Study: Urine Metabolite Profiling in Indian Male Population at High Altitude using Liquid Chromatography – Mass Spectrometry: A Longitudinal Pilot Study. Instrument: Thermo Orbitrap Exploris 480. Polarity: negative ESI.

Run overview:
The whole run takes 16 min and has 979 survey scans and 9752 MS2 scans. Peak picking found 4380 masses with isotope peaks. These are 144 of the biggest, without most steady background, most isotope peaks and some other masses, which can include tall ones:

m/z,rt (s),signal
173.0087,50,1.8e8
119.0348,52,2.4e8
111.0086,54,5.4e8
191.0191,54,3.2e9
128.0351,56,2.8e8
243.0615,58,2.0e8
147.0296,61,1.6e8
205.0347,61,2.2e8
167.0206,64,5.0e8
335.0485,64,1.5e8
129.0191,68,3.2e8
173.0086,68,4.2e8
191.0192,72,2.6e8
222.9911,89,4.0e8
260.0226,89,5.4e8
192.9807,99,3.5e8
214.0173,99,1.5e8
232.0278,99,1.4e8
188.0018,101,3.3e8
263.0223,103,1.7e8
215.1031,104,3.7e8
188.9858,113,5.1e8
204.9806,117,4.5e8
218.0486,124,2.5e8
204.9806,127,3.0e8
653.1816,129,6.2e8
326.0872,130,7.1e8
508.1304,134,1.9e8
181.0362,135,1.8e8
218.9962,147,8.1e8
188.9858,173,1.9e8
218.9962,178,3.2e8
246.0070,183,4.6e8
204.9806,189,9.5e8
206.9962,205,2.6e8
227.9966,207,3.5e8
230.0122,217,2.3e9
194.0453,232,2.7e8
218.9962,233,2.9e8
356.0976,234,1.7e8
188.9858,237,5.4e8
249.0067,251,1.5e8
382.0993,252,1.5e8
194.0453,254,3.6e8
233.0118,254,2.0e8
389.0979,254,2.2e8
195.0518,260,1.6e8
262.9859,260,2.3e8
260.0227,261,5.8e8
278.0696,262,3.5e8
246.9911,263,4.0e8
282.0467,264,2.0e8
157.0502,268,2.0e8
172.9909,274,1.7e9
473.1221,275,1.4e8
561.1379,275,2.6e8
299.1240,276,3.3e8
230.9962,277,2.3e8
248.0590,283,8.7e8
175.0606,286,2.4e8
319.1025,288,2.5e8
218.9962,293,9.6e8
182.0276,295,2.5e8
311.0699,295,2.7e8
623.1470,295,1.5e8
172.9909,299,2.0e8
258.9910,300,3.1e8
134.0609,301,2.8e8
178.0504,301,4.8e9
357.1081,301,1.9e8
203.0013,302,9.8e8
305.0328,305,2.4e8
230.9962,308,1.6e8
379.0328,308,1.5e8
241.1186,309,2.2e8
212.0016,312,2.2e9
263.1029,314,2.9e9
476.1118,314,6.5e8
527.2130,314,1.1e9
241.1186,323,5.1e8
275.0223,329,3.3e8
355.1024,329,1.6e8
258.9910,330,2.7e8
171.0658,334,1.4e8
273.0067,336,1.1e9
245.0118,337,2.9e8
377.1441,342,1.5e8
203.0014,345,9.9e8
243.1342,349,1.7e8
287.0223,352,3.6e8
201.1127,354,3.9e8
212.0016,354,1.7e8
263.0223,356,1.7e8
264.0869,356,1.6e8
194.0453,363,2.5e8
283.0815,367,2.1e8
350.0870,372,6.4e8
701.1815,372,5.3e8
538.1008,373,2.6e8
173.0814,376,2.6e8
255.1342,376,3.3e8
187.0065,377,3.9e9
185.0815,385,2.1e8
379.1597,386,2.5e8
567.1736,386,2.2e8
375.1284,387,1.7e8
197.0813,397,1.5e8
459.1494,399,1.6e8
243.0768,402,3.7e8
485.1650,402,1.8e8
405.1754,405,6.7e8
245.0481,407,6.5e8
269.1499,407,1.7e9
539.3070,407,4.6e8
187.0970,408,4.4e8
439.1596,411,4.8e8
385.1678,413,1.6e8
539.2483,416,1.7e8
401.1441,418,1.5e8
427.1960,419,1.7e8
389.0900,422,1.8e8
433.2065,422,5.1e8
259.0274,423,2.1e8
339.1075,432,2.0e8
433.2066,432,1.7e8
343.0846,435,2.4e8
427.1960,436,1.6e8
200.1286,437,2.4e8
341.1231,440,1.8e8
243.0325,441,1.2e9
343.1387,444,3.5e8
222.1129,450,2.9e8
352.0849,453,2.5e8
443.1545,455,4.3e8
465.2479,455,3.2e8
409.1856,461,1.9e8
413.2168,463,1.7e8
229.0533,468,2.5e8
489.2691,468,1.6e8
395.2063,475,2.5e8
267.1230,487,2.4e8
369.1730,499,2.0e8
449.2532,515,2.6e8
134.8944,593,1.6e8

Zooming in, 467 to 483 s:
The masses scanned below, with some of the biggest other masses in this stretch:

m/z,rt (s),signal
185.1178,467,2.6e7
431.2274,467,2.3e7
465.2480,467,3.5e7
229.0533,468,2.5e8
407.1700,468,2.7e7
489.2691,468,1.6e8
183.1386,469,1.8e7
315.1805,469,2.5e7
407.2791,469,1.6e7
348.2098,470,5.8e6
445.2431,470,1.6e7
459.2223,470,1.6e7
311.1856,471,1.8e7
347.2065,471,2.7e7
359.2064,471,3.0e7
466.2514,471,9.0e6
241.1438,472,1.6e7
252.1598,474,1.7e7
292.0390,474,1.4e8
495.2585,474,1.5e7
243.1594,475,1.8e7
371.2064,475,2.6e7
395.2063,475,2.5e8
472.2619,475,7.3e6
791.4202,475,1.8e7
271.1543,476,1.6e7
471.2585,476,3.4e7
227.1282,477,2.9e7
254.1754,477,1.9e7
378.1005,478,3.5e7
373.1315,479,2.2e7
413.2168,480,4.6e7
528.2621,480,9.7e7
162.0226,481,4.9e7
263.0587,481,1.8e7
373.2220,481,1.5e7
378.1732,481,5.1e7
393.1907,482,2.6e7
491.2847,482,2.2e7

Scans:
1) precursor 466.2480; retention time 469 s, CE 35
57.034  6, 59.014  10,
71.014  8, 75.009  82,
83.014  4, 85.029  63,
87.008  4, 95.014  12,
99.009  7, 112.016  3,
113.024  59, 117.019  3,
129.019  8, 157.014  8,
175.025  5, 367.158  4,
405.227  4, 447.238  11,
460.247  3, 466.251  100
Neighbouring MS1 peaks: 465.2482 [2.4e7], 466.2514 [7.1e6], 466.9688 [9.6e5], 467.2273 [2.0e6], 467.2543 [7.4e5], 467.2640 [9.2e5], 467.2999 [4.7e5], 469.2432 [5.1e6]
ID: Ranked ion formulas (unconfirmed): C21H42NO6P2-, score 0.78. The first would be C21H43NO6P2 as [M-H]-. Assuming C21H42NO6P2-: fragment formulas: 367.158 C19H29O3P2-, 113.024 C5H5O3-, 99.009 C4H3O3-, 95.014 C5H3O2-, 87.008 C3H3O3-, 85.029 C4H5O2-, 83.014 C4H3O2-, 75.009 C2H3O3-, 71.014 C3H3O2-, 59.014 C2H3O2-, 57.034 C3H5O-. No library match.

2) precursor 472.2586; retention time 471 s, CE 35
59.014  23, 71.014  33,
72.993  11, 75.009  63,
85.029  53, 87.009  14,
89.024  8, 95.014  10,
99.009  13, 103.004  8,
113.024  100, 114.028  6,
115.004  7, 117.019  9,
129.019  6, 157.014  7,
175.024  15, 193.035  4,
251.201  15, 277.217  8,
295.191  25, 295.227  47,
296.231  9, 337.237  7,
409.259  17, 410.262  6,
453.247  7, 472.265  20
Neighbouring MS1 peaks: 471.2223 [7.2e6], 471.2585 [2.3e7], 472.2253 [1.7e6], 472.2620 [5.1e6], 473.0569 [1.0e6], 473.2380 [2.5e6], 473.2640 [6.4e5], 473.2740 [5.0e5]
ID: C20H44NO7P2- fits the precursor's mass; [M-H]- of C20H45NO7P2. Structure not assigned.
Assigned peaks: m/z 295.227 C18H31O3- | m/z 295.191 C17H27O4- | m/z 277.217 C18H29O2- | m/z 251.201 C16H27O2- | m/z 129.019 C5H5O4- | m/z 117.019 C4H5O4- | m/z 115.004 C4H3O4- | m/z 113.024 C5H5O3- | m/z 103.004 C3H3O4- | m/z 99.009 C4H3O3- | m/z 95.014 C5H3O2- | m/z 89.024 C3H5O3- | m/z 87.009 C3H3O3- | m/z 85.029 C4H5O2- | m/z 75.009 C2H3O3- | m/z 72.993 C2HO3- | m/z 71.014 C3H3O2- | m/z 59.014 C2H3O2-

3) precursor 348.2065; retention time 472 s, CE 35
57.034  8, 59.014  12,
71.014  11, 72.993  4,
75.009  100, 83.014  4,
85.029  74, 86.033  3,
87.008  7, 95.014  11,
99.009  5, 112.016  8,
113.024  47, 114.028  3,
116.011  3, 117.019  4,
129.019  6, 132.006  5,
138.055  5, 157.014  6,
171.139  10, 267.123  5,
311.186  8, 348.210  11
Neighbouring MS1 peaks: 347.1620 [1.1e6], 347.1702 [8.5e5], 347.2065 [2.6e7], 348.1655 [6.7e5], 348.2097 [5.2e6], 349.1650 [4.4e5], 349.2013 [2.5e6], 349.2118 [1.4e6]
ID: Low-mass fragments fit 171.139 C10H19O2-, 129.019 C5H5O4-, 113.024 C5H5O3-, 99.009 C4H3O3-, 95.014 C5H3O2-, 87.008 C3H3O3-, 85.029 C4H5O2-, 75.009 C2H3O3-, 71.014 C3H3O2-, 59.014 C2H3O2-, 57.034 C3H5O-. No confident formula. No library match.

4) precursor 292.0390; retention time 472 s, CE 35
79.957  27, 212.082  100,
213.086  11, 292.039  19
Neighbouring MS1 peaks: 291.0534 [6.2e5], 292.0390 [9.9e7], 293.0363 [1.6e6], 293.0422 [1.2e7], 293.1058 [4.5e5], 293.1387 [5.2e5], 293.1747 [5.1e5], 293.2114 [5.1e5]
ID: Likely formula C12H11N3O4S ([M-H]-, ion C12H10N3O4S-). Confidence 1.00. Likely class: Organic sulfuric acids and derivatives.
Assigned peaks: m/z 292.039 C12H10N3O4S- precursor | m/z 212.082 C12H10N3O- (SO3 lost)

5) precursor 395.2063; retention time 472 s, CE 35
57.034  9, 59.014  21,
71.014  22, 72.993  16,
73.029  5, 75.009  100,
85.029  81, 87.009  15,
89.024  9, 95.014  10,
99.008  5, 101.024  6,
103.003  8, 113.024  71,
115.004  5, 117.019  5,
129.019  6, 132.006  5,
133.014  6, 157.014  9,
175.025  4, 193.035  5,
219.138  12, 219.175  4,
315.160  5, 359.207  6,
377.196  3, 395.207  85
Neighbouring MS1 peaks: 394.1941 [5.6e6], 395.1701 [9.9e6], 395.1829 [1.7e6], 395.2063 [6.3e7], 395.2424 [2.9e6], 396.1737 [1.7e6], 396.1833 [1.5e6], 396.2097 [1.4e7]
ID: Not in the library, but it fragments like Androsterone glucuronide (CC12CCC3C(CCC4CC(OC5OC(C(=O)O)C(O)C(O)C5O)CCC43C)C1CCC2=O) offset by -70.0419 = -C4H6O. 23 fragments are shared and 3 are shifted. Ion C21H31O7-, neutral C21H32O7. The formula is firmer than the structure.
Assigned peaks: m/z 395.207 C21H31O7- precursor | m/z 377.196 C21H29O6- (H2O lost) | m/z 219.175 C15H23O- | m/z 175.025 C6H7O6- | m/z 157.014 C6H5O5- | m/z 129.019 C5H5O4- | m/z 117.019 C4H5O4- | m/z 115.004 C4H3O4- | m/z 113.024 C5H5O3- | m/z 101.024 C4H5O3- | m/z 99.008 C4H3O3- | m/z 95.014 C5H3O2- | m/z 89.024 C3H5O3- | m/z 87.009 C3H3O3- | m/z 85.029 C4H5O2- | m/z 75.009 C2H3O3- | m/z 73.029 C3H5O2- | m/z 72.993 C2HO3- | m/z 71.014 C3H3O2- | m/z 59.014 C2H3O2- | m/z 57.034 C3H5O-

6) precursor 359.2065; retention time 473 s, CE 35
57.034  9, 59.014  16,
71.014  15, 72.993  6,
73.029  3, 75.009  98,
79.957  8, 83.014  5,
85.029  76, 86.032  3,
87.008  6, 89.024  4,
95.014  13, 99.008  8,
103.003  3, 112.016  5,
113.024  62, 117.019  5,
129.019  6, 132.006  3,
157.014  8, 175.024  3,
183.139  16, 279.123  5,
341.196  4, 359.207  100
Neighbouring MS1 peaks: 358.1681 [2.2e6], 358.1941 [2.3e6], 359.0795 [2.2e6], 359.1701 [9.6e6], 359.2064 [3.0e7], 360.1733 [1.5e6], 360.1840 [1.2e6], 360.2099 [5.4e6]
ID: Composition C18H31O7-; not identified further. Confidence 1.00.
Assigned peaks: m/z 359.207 C18H31O7- precursor | m/z 341.196 C18H29O6- (H2O lost) | m/z 279.123 C15H19O5- | m/z 183.139 C11H19O2- | m/z 157.014 C6H5O5- | m/z 129.019 C5H5O4- | m/z 117.019 C4H5O4- | m/z 113.024 C5H5O3- | m/z 99.008 C4H3O3- | m/z 95.014 C5H3O2- | m/z 87.008 C3H3O3- | m/z 85.029 C4H5O2- | m/z 83.014 C4H3O2- | m/z 75.009 C2H3O3- | m/z 72.993 C2HO3- | m/z 71.014 C3H3O2- | m/z 59.014 C2H3O2- | m/z 57.034 C3H5O-

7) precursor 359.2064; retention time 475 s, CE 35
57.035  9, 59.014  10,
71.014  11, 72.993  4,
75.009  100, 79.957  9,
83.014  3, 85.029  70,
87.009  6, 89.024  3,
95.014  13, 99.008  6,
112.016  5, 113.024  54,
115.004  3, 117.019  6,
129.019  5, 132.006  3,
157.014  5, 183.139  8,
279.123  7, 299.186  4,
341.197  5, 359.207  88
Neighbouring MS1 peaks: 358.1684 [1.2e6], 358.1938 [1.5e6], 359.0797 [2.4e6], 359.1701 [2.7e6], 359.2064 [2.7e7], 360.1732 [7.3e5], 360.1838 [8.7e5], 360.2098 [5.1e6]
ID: Likely formula C18H32O7 ([M-H]-, ion C18H31O7-). Confidence 0.96.
Assigned peaks: m/z 359.207 C18H31O7- precursor | m/z 341.197 C18H29O6- (H2O lost) | m/z 279.123 C15H19O5- | m/z 183.139 C11H19O2- | m/z 157.014 C6H5O5- | m/z 129.019 C5H5O4- | m/z 117.019 C4H5O4- | m/z 113.024 C5H5O3- | m/z 99.008 C4H3O3- | m/z 95.014 C5H3O2- | m/z 87.009 C3H3O3- | m/z 85.029 C4H5O2- | m/z 75.009 C2H3O3- | m/z 72.993 C2HO3- | m/z 71.014 C3H3O2- | m/z 59.014 C2H3O2- | m/z 57.035 C3H5O-

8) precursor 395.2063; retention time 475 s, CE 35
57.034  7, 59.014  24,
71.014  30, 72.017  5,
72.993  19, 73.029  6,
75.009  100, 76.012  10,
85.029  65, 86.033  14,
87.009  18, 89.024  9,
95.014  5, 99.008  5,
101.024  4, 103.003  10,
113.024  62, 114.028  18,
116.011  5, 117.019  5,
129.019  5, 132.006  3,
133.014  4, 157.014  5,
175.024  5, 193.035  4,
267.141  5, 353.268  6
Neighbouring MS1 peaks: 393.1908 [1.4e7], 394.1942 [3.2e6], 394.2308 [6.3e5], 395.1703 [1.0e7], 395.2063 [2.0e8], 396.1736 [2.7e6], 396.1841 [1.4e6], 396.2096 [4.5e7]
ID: Likely formula C21H32O7 ([M-H]-, ion C21H31O7-). Confidence 0.95.
Assigned peaks: m/z 193.035 C6H9O7- | m/z 175.024 C6H7O6- | m/z 157.014 C6H5O5- | m/z 129.019 C5H5O4- | m/z 117.019 C4H5O4- | m/z 113.024 C5H5O3- | m/z 103.003 C3H3O4- | m/z 99.008 C4H3O3- | m/z 95.014 C5H3O2- | m/z 89.024 C3H5O3- | m/z 87.009 C3H3O3- | m/z 85.029 C4H5O2- | m/z 75.009 C2H3O3- | m/z 73.029 C3H5O2- | m/z 72.993 C2HO3- | m/z 71.014 C3H3O2- | m/z 59.014 C2H3O2- | m/z 57.034 C3H5O-

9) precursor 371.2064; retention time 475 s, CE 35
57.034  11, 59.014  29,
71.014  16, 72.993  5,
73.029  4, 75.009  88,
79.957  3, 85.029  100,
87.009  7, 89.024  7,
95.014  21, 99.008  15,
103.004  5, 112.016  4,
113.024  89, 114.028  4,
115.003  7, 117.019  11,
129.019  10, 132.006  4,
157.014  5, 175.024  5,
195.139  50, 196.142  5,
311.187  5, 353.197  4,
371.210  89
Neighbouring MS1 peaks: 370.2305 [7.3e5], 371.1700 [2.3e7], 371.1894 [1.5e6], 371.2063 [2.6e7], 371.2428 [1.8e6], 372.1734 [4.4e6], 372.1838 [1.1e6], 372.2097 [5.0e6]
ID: Ranked ion formulas (unconfirmed): C19H31O7-, score 0.97. Assuming C19H31O7-: peaks explained: 353.197 C19H29O6-, 311.187 C17H27O5-, 195.139 C12H19O2-, 175.024 C6H7O6-, 157.014 C6H5O5-, 129.019 C5H5O4-, 117.019 C4H5O4-, 115.003 C4H3O4-, 113.024 C5H5O3-, 103.004 C3H3O4-, 99.008 C4H3O3-, 95.014 C5H3O2-, 89.024 C3H5O3-, 87.009 C3H3O3-, 85.029 C4H5O2-, 75.009 C2H3O3-, 73.029 C3H5O2-, 72.993 C2HO3-, 71.014 C3H3O2-, 59.014 C2H3O2-, 57.034 C3H5O-. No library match. The spectrum may be mixed.

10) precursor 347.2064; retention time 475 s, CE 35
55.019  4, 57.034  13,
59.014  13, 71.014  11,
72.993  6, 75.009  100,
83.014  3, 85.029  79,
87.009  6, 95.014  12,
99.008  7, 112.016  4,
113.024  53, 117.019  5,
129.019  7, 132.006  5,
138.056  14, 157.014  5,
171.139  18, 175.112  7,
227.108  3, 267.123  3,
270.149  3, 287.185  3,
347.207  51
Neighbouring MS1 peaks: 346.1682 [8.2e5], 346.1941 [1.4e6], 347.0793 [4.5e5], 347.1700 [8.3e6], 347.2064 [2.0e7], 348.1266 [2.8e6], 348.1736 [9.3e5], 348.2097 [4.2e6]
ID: Level 3: related to the [M-H]- ion of 19-norandrosterone glucuronide, CC12CCC3C4CCC(OC5OC(C(=O)O)C(O)C(O)C5O)CC4CCC3C1CCC2=O, with -C7H4O (-104.0262 Da). (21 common, 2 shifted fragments) Ion C17H31O7-, neutral C17H32O7. Treat the relationship as a lead only.
Assigned peaks: m/z 347.207 C17H31O7- precursor | m/z 287.185 C15H27O5- (C2H4O2 lost) | m/z 157.014 C6H5O5- | m/z 129.019 C5H5O4- | m/z 117.019 C4H5O4- | m/z 113.024 C5H5O3- | m/z 99.008 C4H3O3- | m/z 95.014 C5H3O2- | m/z 87.009 C3H3O3- | m/z 85.029 C4H5O2- | m/z 83.014 C4H3O2- | m/z 75.009 C2H3O3- | m/z 72.993 C2HO3- | m/z 71.014 C3H3O2- | m/z 59.014 C2H3O2- | m/z 57.034 C3H5O- | m/z 55.019 C3H3O-

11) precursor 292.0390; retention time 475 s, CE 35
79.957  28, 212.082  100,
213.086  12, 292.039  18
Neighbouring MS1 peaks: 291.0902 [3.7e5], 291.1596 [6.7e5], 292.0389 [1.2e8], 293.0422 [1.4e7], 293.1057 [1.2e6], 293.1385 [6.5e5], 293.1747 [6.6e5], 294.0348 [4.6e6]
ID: Likely formula C12H11N3O4S ([M-H]-, ion C12H10N3O4S-). Confidence 1.00.
Assigned peaks: m/z 292.039 C12H10N3O4S- precursor | m/z 212.082 C12H10N3O- (SO3 lost)

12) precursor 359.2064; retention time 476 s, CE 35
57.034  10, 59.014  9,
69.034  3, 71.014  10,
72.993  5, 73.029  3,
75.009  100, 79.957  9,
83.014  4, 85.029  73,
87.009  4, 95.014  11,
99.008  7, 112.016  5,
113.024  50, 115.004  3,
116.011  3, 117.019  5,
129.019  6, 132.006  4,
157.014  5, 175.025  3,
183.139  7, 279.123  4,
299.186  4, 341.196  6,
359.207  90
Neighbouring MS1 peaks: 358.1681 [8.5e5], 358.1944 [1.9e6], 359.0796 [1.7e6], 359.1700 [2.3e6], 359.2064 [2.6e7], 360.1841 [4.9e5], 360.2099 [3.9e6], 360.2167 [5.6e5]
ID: Likely formula C18H32O7 ([M-H]-, ion C18H31O7-). Confidence 0.96.
Assigned peaks: m/z 359.207 C18H31O7- precursor | m/z 341.196 C18H29O6- (H2O lost) | m/z 183.139 C11H19O2- | m/z 157.014 C6H5O5- | m/z 129.019 C5H5O4- | m/z 117.019 C4H5O4- | m/z 113.024 C5H5O3- | m/z 99.008 C4H3O3- | m/z 95.014 C5H3O2- | m/z 87.009 C3H3O3- | m/z 85.029 C4H5O2- | m/z 83.014 C4H3O2- | m/z 75.009 C2H3O3- | m/z 72.993 C2HO3- | m/z 71.014 C3H3O2- | m/z 59.014 C2H3O2- | m/z 57.034 C3H5O-

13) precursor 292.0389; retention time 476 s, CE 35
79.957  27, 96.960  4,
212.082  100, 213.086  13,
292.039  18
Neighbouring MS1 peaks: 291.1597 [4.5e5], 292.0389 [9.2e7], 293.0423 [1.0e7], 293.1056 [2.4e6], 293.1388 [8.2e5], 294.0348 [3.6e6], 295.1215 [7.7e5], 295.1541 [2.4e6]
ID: Likely formula C12H11N3O4S ([M-H]-, ion C12H10N3O4S-). Confidence 1.00.
Assigned peaks: m/z 292.039 C12H10N3O4S- precursor | m/z 212.082 C12H10N3O- (SO3 lost)

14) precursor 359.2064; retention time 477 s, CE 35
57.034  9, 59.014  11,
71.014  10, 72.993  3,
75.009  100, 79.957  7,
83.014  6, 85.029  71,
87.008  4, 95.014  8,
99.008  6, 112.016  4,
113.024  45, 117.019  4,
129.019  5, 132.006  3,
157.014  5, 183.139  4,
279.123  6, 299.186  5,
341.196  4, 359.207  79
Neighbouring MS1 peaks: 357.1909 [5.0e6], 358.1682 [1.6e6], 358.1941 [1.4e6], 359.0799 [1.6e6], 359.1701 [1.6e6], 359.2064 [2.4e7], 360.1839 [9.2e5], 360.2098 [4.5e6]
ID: Likely formula C18H32O7 ([M-H]-, ion C18H31O7-). Confidence 0.96.
Assigned peaks: m/z 359.207 C18H31O7- precursor | m/z 341.196 C18H29O6- (H2O lost) | m/z 299.186 C16H27O5- (C2H4O2 lost) | m/z 279.123 C15H19O5- | m/z 157.014 C6H5O5- | m/z 129.019 C5H5O4- | m/z 113.024 C5H5O3- | m/z 99.008 C4H3O3- | m/z 95.014 C5H3O2- | m/z 87.008 C3H3O3- | m/z 85.029 C4H5O2- | m/z 83.014 C4H3O2- | m/z 75.009 C2H3O3- | m/z 71.014 C3H3O2- | m/z 59.014 C2H3O2- | m/z 57.034 C3H5O-

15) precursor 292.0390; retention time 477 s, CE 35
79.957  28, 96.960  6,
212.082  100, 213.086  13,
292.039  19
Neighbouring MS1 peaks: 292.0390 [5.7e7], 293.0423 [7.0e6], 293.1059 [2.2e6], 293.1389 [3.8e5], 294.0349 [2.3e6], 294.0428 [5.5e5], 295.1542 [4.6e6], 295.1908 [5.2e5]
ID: Likely formula C12H11N3O4S ([M-H]-, ion C12H10N3O4S-). Confidence 1.00.
Assigned peaks: m/z 292.039 C12H10N3O4S- precursor | m/z 212.082 C12H10N3O- (SO3 lost) | m/z 96.960 HO4S-

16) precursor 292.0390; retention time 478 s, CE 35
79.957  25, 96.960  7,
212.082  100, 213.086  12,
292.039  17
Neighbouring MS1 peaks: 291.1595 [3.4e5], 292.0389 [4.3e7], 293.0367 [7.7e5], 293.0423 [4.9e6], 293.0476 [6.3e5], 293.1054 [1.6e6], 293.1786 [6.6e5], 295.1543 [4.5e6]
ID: Likely formula C12H11N3O4S ([M-H]-, ion C12H10N3O4S-). Confidence 1.00. Likely class: Organic sulfuric acids and derivatives.
Assigned peaks: m/z 292.039 C12H10N3O4S- precursor | m/z 212.082 C12H10N3O- (SO3 lost) | m/z 96.960 HO4S-

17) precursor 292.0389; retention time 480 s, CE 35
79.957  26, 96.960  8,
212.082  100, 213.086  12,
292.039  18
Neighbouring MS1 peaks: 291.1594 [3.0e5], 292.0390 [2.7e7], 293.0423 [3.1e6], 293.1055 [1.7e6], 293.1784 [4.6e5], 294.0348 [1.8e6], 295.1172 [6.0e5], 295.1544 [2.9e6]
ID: Likely formula C12H11N3O4S ([M-H]-, ion C12H10N3O4S-). Confidence 1.00.
Assigned peaks: m/z 292.039 C12H10N3O4S- precursor | m/z 212.082 C12H10N3O- (SO3 lost) | m/z 96.960 HO4S-

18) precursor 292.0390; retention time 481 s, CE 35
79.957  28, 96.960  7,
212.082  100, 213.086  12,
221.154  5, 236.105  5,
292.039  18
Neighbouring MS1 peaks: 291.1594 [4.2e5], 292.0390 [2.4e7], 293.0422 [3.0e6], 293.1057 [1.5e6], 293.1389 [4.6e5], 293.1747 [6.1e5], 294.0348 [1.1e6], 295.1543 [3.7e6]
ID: Likely formula C12H11N3O4S ([M-H]-, ion C12H10N3O4S-). Confidence 1.00.
Assigned peaks: m/z 292.039 C12H10N3O4S- precursor | m/z 212.082 C12H10N3O- (SO3 lost) | m/z 96.960 HO4S-

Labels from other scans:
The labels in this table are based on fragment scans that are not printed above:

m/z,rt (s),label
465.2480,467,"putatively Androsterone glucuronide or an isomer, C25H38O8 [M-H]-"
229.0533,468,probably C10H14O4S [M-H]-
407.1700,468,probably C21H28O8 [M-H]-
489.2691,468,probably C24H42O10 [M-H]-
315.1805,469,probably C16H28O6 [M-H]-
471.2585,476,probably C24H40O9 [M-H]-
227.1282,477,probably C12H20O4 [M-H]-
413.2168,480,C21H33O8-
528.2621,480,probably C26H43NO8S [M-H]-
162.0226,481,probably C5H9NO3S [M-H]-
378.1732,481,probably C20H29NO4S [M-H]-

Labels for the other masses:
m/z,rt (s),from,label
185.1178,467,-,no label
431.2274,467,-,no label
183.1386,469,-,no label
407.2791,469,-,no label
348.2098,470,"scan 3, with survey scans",probably an isotope peak of 347.2065
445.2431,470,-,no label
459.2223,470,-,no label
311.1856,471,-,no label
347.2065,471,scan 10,probably C17H32O7 [M-H]-
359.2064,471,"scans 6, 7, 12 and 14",probably C18H32O7 [M-H]-
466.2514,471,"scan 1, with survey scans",probably an isotope peak of 465.2480
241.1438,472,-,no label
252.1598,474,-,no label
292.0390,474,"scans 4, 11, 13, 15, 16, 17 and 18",probably C12H11N3O4S [M-H]-
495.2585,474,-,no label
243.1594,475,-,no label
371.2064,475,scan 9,no label
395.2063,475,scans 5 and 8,probably C21H32O7 [M-H]-
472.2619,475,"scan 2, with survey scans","probably an isotope peak of 471.2585, and not the ion that its scan alone suggests"
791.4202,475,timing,probably [2M-H]- of the molecule that gives 395.2063 (C21H32O7)
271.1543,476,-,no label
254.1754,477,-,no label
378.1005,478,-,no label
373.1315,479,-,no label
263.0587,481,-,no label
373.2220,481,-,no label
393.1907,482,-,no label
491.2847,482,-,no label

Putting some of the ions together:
- At 475 s, 2 masses probably come from one molecule, C21H32O7: 395.2063 [M-H]- and 791.4202 [2M-H]-.